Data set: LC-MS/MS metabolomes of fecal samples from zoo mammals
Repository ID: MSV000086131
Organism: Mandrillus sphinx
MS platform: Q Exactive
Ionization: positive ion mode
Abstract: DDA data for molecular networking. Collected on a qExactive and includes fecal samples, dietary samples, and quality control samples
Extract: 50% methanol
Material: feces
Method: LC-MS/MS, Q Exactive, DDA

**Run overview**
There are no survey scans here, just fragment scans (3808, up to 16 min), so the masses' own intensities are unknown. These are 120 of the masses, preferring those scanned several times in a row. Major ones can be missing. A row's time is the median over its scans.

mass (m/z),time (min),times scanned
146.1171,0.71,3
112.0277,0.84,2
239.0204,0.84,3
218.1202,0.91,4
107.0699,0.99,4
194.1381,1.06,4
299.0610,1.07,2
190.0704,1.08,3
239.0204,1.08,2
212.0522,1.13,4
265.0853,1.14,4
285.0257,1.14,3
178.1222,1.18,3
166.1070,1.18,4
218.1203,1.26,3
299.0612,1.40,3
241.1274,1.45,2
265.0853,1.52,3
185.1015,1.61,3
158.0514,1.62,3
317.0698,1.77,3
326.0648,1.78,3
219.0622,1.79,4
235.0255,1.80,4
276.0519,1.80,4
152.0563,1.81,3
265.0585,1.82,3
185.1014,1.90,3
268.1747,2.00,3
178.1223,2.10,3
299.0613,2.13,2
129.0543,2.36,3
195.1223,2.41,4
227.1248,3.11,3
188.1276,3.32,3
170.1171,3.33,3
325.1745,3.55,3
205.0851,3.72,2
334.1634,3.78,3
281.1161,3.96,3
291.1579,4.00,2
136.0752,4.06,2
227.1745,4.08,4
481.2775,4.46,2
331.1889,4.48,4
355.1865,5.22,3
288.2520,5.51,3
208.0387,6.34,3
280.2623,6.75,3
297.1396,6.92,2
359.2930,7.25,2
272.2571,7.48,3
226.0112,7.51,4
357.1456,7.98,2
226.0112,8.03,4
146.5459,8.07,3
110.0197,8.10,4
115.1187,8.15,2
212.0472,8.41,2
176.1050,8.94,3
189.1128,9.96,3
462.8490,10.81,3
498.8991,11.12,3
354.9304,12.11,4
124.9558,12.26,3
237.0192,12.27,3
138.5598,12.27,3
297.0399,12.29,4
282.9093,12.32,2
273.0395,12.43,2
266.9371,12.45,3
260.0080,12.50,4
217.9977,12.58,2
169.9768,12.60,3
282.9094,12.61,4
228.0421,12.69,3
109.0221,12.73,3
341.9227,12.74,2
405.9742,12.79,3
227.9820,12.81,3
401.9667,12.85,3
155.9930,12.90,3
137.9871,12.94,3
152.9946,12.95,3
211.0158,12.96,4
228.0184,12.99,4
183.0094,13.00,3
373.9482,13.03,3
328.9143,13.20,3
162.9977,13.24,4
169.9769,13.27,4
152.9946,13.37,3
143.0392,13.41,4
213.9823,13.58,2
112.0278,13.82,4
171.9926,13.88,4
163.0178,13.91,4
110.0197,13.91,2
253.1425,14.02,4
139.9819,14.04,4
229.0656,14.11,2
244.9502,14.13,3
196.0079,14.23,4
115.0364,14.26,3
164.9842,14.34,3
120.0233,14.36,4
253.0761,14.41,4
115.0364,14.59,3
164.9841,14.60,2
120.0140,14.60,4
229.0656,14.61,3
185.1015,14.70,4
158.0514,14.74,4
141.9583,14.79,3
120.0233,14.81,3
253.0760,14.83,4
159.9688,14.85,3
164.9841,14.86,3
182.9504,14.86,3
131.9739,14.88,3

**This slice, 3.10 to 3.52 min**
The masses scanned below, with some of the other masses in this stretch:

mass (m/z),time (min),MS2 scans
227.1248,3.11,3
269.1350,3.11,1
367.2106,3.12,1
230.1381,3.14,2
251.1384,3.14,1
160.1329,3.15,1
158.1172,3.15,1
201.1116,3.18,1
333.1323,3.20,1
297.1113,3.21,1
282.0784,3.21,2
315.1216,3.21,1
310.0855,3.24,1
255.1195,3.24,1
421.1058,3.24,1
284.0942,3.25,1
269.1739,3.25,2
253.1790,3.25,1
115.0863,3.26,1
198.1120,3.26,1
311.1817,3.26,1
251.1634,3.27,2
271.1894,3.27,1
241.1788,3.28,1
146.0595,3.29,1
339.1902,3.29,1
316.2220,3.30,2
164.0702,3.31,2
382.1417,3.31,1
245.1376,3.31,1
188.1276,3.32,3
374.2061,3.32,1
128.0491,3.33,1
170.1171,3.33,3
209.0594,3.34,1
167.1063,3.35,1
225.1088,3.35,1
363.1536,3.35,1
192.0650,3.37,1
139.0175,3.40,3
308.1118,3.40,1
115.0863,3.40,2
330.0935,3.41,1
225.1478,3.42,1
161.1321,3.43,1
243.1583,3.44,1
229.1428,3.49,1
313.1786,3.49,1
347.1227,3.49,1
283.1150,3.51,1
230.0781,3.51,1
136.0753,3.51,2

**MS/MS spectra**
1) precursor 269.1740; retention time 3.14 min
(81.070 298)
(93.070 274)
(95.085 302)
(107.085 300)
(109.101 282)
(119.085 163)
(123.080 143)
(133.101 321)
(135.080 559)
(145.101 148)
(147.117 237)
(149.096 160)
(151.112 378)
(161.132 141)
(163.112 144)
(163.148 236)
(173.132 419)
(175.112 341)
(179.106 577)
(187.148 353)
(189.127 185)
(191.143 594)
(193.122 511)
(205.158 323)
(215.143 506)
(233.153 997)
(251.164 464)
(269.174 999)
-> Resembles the [M+H]+ spectrum of Verrucarol (CC1=CC2OC3CC(O)C(C)(C2(CO)CC1)C31CO1, m/z 267.1591); the precursor differs by +H2. (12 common, 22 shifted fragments) Ion C15H25O4+, neutral C15H24O4. The scaffold is a hypothesis.
Annotated peaks:
m/z 81.070 C6H9+
m/z 93.070 C7H9+
m/z 95.085 C7H11+
m/z 107.085 C8H11+
m/z 109.101 C8H13+
m/z 119.085 C9H11+
m/z 123.080 C8H11O+
m/z 133.101 C10H13+
m/z 135.080 C9H11O+
m/z 145.101 C11H13+
m/z 147.117 C11H15+
m/z 149.096 C10H13O+
m/z 161.132 C12H17+
m/z 163.112 C11H15O+
m/z 163.148 C12H19+
m/z 173.132 C13H17+
m/z 175.112 C12H15O+
m/z 187.148 C14H19+
m/z 189.127 C13H17O+
m/z 191.143 C13H19O+
m/z 205.158 C14H21O+
m/z 215.143 C15H19O+
m/z 233.153 C15H21O2+
m/z 251.164 C15H23O3+
m/z 269.174 precursor

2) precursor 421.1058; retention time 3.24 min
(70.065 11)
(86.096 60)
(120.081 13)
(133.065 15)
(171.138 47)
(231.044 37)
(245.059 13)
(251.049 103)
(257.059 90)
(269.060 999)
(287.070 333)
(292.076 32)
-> Ranked ion formulas (unconfirmed): C19H21N2O7S+, score 0.13; C24H19N2NaO2P+, score 0.10. Fragments with one fitting formula: 86.096 C5H12N+.

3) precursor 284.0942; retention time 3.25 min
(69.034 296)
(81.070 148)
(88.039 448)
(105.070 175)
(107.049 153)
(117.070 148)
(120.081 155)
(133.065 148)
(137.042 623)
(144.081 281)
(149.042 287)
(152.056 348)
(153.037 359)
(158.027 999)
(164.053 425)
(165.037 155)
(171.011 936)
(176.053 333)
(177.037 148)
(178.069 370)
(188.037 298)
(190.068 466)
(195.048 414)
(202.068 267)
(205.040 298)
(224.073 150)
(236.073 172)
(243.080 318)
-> Ranked ion formulas (unconfirmed): C13H18NO4S+, score 0.73. Under C13H18NO4S+: assigned ions: 236.073 C12H14NO2S+, 224.073 C11H14NO2S+, 202.068 C12H12NS+, 195.048 C10H11O2S+, 190.068 C11H12NS+, 188.037 C7H10NO3S+, 178.069 C10H12NS+, 177.037 C10H9OS+, 176.053 C10H10NS+, 171.011 C7H7O3S+, 165.037 C9H9OS+, 164.053 C9H10NS+, 158.027 C6H8NO2S+, 153.037 C8H9OS+, 149.042 C9H9S+, 144.081 C10H10N+, 137.042 C8H9S+, 133.065 C9H9O+, 120.081 C8H10N+, 117.070 C9H9+, 107.049 C7H7O+, 105.070 C8H9+, 88.039 C3H6NO2+, 81.070 C6H9+, 69.034 C4H5O+. Losses from the precursor: C2H4O2 to 224.073.

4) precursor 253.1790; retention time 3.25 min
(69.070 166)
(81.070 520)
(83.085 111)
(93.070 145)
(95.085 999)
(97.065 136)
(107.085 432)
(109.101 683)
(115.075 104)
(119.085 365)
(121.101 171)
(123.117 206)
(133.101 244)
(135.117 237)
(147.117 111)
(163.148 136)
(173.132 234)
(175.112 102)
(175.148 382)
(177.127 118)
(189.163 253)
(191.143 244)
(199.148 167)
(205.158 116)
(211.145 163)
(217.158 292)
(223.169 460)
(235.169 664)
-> Likely formula C15H24O3 ([M+H]+, ion C15H25O3+). Estimated probability 0.88.
Annotated peaks:
m/z 69.070 C5H9+
m/z 81.070 C6H9+
m/z 83.085 C6H11+
m/z 93.070 C7H9+
m/z 95.085 C7H11+
m/z 97.065 C6H9O+
m/z 107.085 C8H11+
m/z 109.101 C8H13+
m/z 115.075 C6H11O2+
m/z 119.085 C9H11+
m/z 121.101 C9H13+
m/z 123.117 C9H15+
m/z 133.101 C10H13+
m/z 135.117 C10H15+
m/z 147.117 C11H15+
m/z 163.148 C12H19+
m/z 173.132 C13H17+
m/z 175.112 C12H15O+
m/z 175.148 C13H19+
m/z 177.127 C12H17O+
m/z 189.163 C14H21+
m/z 191.143 C13H19O+
m/z 199.148 C15H19+
m/z 205.158 C14H21O+
m/z 217.158 C15H21O+
m/z 223.169 C14H23O2+
m/z 235.169 C15H23O2+

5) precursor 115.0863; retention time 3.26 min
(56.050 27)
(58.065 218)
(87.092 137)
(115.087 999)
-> [M+H]+ of C5H10N2O; best candidate, uncertain: 1,3-Dimethyl-2-imidazolidinone, CN1CCN(C)C1=O. Estimated probability 0.68.
Annotated peaks:
m/z 56.050 C3H6N+
m/z 58.065 C3H8N+
m/z 87.092 C4H11N2+
m/z 115.087 precursor
Ranked candidates for C5H10N2O [M+H]+:
0.68 1,3-Dimethyl-2-imidazolidinone, CN1CCN(C)C1=O
0.07 1-methylpiperazin-2-one, CN1CCNCC1=O
0.25 not listed

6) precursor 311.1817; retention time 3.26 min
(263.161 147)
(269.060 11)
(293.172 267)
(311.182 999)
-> Ion formula C15H28NaO5+; adduct and structure open. Estimated probability 0.93.
Annotated peaks:
m/z 263.161 C14H24NaO3+
m/z 293.172 C15H26NaO4+
m/z 311.182 precursor

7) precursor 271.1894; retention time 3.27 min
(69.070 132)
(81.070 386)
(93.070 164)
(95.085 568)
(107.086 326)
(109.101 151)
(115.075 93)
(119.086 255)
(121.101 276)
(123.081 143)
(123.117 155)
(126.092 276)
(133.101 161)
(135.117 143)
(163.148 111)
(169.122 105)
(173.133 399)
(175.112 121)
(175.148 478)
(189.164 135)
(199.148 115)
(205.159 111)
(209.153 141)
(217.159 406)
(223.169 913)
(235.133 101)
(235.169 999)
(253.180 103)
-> Likely formula C15H26O4 ([M+H]+, ion C15H27O4+). Estimated probability 0.88.
Annotated peaks:
m/z 69.070 C5H9+
m/z 81.070 C6H9+
m/z 93.070 C7H9+
m/z 95.085 C7H11+
m/z 107.086 C8H11+
m/z 109.101 C8H13+
m/z 115.075 C6H11O2+
m/z 119.086 C9H11+
m/z 121.101 C9H13+
m/z 123.081 C8H11O+
m/z 123.117 C9H15+
m/z 133.101 C10H13+
m/z 135.117 C10H15+
m/z 163.148 C12H19+
m/z 169.122 C10H17O2+
m/z 173.133 C13H17+
m/z 175.112 C12H15O+
m/z 175.148 C13H19+
m/z 189.164 C14H21+
m/z 199.148 C15H19+
m/z 205.159 C14H21O+
m/z 209.153 C13H21O2+
m/z 217.159 C15H21O+
m/z 223.169 C14H23O2+
m/z 235.169 C15H23O2+
m/z 253.180 C15H25O3+
Ranked candidates for C15H26O4 [M+H]+:
0.05 CC1CCC2C(C)(C)CC(C)(CO)C2(O)C1C(=O)O
0.05 CC1(CO)C(O)CCC2(C)C1CCCC21OCCO1
0.90 not listed

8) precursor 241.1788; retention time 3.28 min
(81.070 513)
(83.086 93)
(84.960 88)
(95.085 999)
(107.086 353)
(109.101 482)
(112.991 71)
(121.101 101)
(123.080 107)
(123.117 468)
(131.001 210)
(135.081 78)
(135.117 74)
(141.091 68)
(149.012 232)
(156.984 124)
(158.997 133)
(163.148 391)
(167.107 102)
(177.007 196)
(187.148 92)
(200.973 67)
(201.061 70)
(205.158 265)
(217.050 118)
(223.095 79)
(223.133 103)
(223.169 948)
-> Ion formula C14H25O3+; adduct and structure open. Estimated probability 0.99.
Annotated peaks:
m/z 81.070 C6H9+
m/z 83.086 C6H11+
m/z 95.085 C7H11+
m/z 107.086 C8H11+
m/z 109.101 C8H13+
m/z 121.101 C9H13+
m/z 123.080 C8H11O+
m/z 123.117 C9H15+
m/z 135.117 C10H15+
m/z 141.091 C8H13O2+
m/z 163.148 C12H19+
m/z 167.107 C10H15O2+
m/z 187.148 C14H19+
m/z 205.158 C14H21O+
m/z 223.169 C14H23O2+

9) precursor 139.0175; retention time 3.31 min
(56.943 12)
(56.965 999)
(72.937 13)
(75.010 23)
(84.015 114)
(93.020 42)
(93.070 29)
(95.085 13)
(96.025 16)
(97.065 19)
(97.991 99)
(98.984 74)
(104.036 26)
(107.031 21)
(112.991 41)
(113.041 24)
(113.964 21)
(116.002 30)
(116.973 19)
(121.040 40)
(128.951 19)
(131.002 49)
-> Probably not a sample metabolite as such: calcium adduct ion, CaC4H7N2O+. Estimated probability 0.92.

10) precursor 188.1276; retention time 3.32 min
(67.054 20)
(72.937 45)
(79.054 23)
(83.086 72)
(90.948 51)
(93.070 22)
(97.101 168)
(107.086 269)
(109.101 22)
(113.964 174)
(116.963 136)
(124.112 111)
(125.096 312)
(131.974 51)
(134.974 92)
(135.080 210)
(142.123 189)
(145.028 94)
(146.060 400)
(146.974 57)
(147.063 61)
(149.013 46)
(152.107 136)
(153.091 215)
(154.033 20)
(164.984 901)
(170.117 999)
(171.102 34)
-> Likely formula C9H17NO3 ([M+H]+, ion C9H18NO3+). Estimated probability 0.90.
Annotated peaks:
m/z 83.086 C6H11+
m/z 97.101 C7H13+
m/z 107.086 C8H11+
m/z 124.112 C8H14N+
m/z 125.096 C8H13O+
m/z 135.080 C9H11O+
m/z 142.123 C8H16NO+
m/z 152.107 C9H14NO+
m/z 153.091 C9H13O2+
m/z 170.117 C9H16NO2+
Ranked candidates for C9H17NO3 [M+H]+:
0.48 9-amino-9-oxononanoic acid, NC(=O)CCCCCCCC(=O)O
0.07 8-amino-7-oxononanoic acid, CC(N)C(=O)CCCCCC(=O)O
0.45 not listed

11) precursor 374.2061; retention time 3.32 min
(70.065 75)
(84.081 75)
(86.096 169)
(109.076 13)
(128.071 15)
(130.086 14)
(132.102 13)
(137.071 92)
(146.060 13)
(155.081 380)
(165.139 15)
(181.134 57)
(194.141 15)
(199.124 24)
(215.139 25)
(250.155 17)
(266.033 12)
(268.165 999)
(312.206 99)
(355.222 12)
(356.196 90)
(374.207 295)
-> Best formula C20H27N3O4 as [M+H]+; not identified further.
Annotated peaks:
m/z 70.065 C4H8N+
m/z 84.081 C5H10N+
m/z 86.096 C5H12N+
m/z 137.071 C7H9N2O+
m/z 155.081 C7H11N2O2+
m/z 181.134 C10H17N2O+
m/z 268.165 C13H22N3O3+
m/z 312.206 C19H26N3O+
m/z 356.196 C20H26N3O3+
m/z 374.207 precursor

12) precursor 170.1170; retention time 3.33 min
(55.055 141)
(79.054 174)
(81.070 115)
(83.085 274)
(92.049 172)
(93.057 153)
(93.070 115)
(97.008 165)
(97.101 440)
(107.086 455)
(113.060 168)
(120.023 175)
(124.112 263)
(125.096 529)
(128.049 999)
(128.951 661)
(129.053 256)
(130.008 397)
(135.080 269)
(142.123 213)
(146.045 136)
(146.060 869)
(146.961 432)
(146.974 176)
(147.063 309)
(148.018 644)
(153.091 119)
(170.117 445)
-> Appears at about the same time as scan 10, and the two masses fit one molecule, C9H17NO3, as [M+H]+ there and [M+H-H2O]+ here. So this ion is probably C9H16NO2+.

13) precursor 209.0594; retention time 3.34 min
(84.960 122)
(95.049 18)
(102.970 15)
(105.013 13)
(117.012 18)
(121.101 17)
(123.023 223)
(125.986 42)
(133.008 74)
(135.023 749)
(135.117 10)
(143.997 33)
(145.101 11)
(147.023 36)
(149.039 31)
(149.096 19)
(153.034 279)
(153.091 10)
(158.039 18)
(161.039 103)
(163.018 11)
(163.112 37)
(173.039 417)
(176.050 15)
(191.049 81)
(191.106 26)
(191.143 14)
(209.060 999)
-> Probably not a sample metabolite as such: calcium adduct ion, CaC8H13N2O2+. This scan alone may not settle the call. Estimated probability 0.81.

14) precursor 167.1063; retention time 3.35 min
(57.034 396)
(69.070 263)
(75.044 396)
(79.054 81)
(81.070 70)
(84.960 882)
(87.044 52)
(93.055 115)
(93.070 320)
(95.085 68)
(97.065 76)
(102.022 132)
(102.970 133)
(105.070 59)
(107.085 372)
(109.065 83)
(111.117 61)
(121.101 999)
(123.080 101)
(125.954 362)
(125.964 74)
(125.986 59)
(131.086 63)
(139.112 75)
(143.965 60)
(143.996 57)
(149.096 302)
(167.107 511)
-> Ion formula C10H15O2+; adduct and structure open. Estimated probability 0.99.
Annotated peaks:
m/z 57.034 C3H5O+
m/z 69.070 C5H9+
m/z 75.044 C3H7O2+
m/z 79.054 C6H7+
m/z 81.070 C6H9+
m/z 87.044 C4H7O2+
m/z 93.070 C7H9+
m/z 95.085 C7H11+
m/z 97.065 C6H9O+
m/z 105.070 C8H9+
m/z 107.085 C8H11+
m/z 109.065 C7H9O+
m/z 111.117 C8H15+
m/z 121.101 C9H13+
m/z 123.080 C8H11O+
m/z 131.086 C10H11+
m/z 139.112 C9H15O+
m/z 149.096 C10H13O+
m/z 167.107 precursor
Ranked candidates for C10H14O2 [M+H]+:
0.20 3,6-dimethyl-3a,4,7,7a-tetrahydro-3H-1-benzofuran-2-one, CC1=CCC2C(C1)OC(=O)C2C
0.04 Nepetalactone, CC1=COC(=O)C2C(C)CCC12
0.03 CC1=CCC2C(C)C(=O)OCC12
0.73 not listed

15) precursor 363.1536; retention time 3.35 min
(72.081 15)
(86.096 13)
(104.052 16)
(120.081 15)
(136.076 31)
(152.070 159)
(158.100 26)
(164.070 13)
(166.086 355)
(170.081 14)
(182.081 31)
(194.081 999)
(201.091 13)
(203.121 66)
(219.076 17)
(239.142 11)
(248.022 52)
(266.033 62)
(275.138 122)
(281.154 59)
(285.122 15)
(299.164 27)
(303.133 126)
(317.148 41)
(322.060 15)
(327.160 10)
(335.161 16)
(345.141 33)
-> Best ion formula, uncertain: C18H23N2O6+. Estimated probability 0.50.
Annotated peaks:
m/z 152.070 C8H10NO2+
m/z 166.086 C9H12NO2+
m/z 194.081 C10H12NO3+
m/z 275.138 C15H19N2O3+
m/z 303.133 C16H19N2O4+

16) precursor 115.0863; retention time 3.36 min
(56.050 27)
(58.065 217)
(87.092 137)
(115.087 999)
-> [M+H]+ of C5H10N2O; best candidate, uncertain: 1,3-Dimethyl-2-imidazolidinone, CN1CCN(C)C1=O. Estimated probability 0.68.
Annotated peaks:
m/z 56.050 C3H6N+
m/z 58.065 C3H8N+
m/z 87.092 C4H11N2+
m/z 115.087 precursor
Ranked candidates for C5H10N2O [M+H]+:
0.68 1,3-Dimethyl-2-imidazolidinone, CN1CCN(C)C1=O
0.07 1-methylpiperazin-2-one, CN1CCNCC1=O
0.25 not listed

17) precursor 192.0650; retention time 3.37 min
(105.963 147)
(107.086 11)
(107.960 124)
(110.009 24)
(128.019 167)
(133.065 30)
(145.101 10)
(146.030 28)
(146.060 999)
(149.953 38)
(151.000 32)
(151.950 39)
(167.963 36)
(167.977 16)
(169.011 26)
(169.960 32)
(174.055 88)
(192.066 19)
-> Likely formula C10H9NO3 ([M+H]+, ion C10H10NO3+). Estimated probability 0.97. Likely class: Indoles and derivatives.
Annotated peaks:
m/z 146.060 C9H8NO+
m/z 174.055 C10H8NO2+
m/z 192.066 precursor
Ranked candidates for C10H9NO3 [M+H]+:
0.21 5-hydroxyindole-3-acetic acid, O=C(O)Cc1c[nH]c2ccc(O)cc12
0.09 (2-oxo-2,3-dihydro-1H-indol-3-yl)acetic acid, O=C(O)CC1C(O)=Nc2ccccc21
0.70 not listed

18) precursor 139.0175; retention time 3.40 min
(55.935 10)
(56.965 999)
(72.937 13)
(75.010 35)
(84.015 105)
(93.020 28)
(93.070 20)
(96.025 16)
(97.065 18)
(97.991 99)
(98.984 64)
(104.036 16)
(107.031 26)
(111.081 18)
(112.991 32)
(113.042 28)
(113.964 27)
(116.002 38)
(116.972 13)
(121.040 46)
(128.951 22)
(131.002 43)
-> Probably not a sample metabolite as such: calcium adduct ion, CaC4H7N2O+. Estimated probability 0.92.

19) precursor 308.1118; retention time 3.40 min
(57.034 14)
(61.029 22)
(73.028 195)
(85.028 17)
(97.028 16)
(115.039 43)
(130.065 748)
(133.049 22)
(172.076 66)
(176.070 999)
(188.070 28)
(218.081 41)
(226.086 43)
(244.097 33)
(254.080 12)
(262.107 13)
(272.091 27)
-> Likely formula C15H17NO6 ([M+H]+, ion C15H18NO6+). Estimated probability 1.00. Likely class: Nucleoside and nucleotide analogues.
Annotated peaks:
m/z 73.028 C3H5O2+
m/z 115.039 C5H7O3+
m/z 130.065 C9H8N+
m/z 172.076 C11H10NO+
m/z 176.070 C10H10NO2+
m/z 218.081 C12H12NO3+
m/z 226.086 C14H12NO2+

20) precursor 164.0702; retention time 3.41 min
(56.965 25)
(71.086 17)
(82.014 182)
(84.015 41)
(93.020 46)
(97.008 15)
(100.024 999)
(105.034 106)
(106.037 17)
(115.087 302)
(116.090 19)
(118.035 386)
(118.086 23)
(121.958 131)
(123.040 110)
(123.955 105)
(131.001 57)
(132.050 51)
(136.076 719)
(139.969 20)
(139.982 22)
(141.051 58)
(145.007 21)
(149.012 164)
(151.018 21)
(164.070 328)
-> Ion formula C9H10NO2+; adduct and structure open. This ion alone may not settle the call. Much of the strong signal is not assigned to this ion.

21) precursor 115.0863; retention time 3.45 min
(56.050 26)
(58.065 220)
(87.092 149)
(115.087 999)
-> [M+H]+ of C5H10N2O; best candidate, uncertain: 1,3-Dimethyl-2-imidazolidinone, CN1CCN(C)C1=O. Estimated probability 0.68.
Annotated peaks:
m/z 56.050 C3H6N+
m/z 58.065 C3H8N+
m/z 87.092 C4H11N2+
m/z 115.087 precursor
Ranked candidates for C5H10N2O [M+H]+:
0.68 1,3-Dimethyl-2-imidazolidinone, CN1CCN(C)C1=O
0.07 1-methylpiperazin-2-one, CN1CCNCC1=O
0.25 not listed

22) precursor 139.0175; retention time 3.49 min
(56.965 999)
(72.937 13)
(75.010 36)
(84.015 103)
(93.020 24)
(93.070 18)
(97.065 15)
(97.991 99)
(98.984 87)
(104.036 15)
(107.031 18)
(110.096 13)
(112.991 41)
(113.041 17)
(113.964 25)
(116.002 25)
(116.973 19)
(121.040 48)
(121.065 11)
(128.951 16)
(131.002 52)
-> Probably not a sample metabolite as such: calcium adduct ion, CaC4H7N2O+. Estimated probability 0.92.

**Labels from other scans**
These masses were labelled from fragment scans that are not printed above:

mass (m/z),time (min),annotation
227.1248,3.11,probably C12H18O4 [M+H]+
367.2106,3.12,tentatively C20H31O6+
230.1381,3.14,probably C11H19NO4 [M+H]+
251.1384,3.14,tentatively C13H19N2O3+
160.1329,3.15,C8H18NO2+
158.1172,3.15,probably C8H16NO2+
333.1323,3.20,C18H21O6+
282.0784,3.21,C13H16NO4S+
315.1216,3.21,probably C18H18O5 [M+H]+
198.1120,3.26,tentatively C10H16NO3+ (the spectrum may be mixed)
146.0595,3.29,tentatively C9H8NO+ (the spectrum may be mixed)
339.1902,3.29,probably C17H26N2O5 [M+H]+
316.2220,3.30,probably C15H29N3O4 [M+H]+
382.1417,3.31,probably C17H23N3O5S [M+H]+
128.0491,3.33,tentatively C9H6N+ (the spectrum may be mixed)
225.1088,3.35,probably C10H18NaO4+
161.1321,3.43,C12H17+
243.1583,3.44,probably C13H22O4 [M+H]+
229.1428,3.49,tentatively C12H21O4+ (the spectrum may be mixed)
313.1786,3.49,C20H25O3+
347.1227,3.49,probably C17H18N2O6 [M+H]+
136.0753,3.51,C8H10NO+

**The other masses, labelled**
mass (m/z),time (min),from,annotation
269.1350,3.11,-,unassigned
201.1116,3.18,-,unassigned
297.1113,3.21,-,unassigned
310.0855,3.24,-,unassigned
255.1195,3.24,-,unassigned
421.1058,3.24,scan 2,unassigned
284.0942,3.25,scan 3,unassigned
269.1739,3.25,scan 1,probably C15H24O4 [M+H]+
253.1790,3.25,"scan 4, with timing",probably [M+H-H2O]+ of the molecule that gives 271.1894 (C15H26O4)
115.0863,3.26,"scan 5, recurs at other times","tentatively 1,3-Dimethyl-2-imidazolidinone, C5H10N2O [M+H]+ (perhaps background, or a peak's tail)"
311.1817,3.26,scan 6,C15H28NaO5+
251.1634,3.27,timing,probably [M+H-H2O]+ of the molecule that gives 269.1739 (C15H24O4)
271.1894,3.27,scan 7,probably C15H26O4 [M+H]+
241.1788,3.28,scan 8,C14H25O3+
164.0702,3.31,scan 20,probably C9H10NO2+ (the spectrum may be mixed)
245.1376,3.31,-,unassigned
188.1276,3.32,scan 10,probably C9H17NO3 [M+H]+
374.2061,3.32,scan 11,probably C20H27N3O4 [M+H]+
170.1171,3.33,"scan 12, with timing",probably [M+H-H2O]+ of the molecule that gives 188.1276 (C9H17NO3)
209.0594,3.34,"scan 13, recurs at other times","probably a calcium adduct ion (perhaps background, or a peak's tail)"
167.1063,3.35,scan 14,C10H15O2+
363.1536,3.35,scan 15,tentatively C18H23N2O6+
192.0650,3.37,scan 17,probably C10H9NO3 [M+H]+
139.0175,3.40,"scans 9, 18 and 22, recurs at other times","probably a calcium adduct ion (perhaps background, or a peak's tail)"
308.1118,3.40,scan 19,probably C15H17NO6 [M+H]+
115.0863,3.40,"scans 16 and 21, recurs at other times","tentatively 1,3-Dimethyl-2-imidazolidinone, C5H10N2O [M+H]+ (perhaps background, or a peak's tail)"
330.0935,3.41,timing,probably [M+Na]+ of the molecule that gives 308.1118 (C15H17NO6)
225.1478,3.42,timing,probably [M+H-H2O]+ of the molecule that gives 243.1583 (C13H22O4)
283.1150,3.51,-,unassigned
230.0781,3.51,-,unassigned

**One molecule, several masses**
- At 3.25 min, 2 masses probably come from one molecule, C15H24O4: 269.1739 [M+H]+ and 251.1634 [M+H-H2O]+.
- At 3.27 min, 2 masses probably come from one molecule, C15H26O4: 271.1894 [M+H]+ and 253.1790 [M+H-H2O]+.
- At 3.32 min, 2 masses probably come from one molecule, C9H17NO3: 188.1276 [M+H]+ and 170.1171 [M+H-H2O]+.
- At 3.40 min, 2 masses probably come from one molecule, C15H17NO6: 308.1118 [M+H]+ and 330.0935 [M+Na]+.
- At 3.44 min, 2 masses probably come from one molecule, C13H22O4: 243.1583 [M+H]+ and 225.1478 [M+H-H2O]+.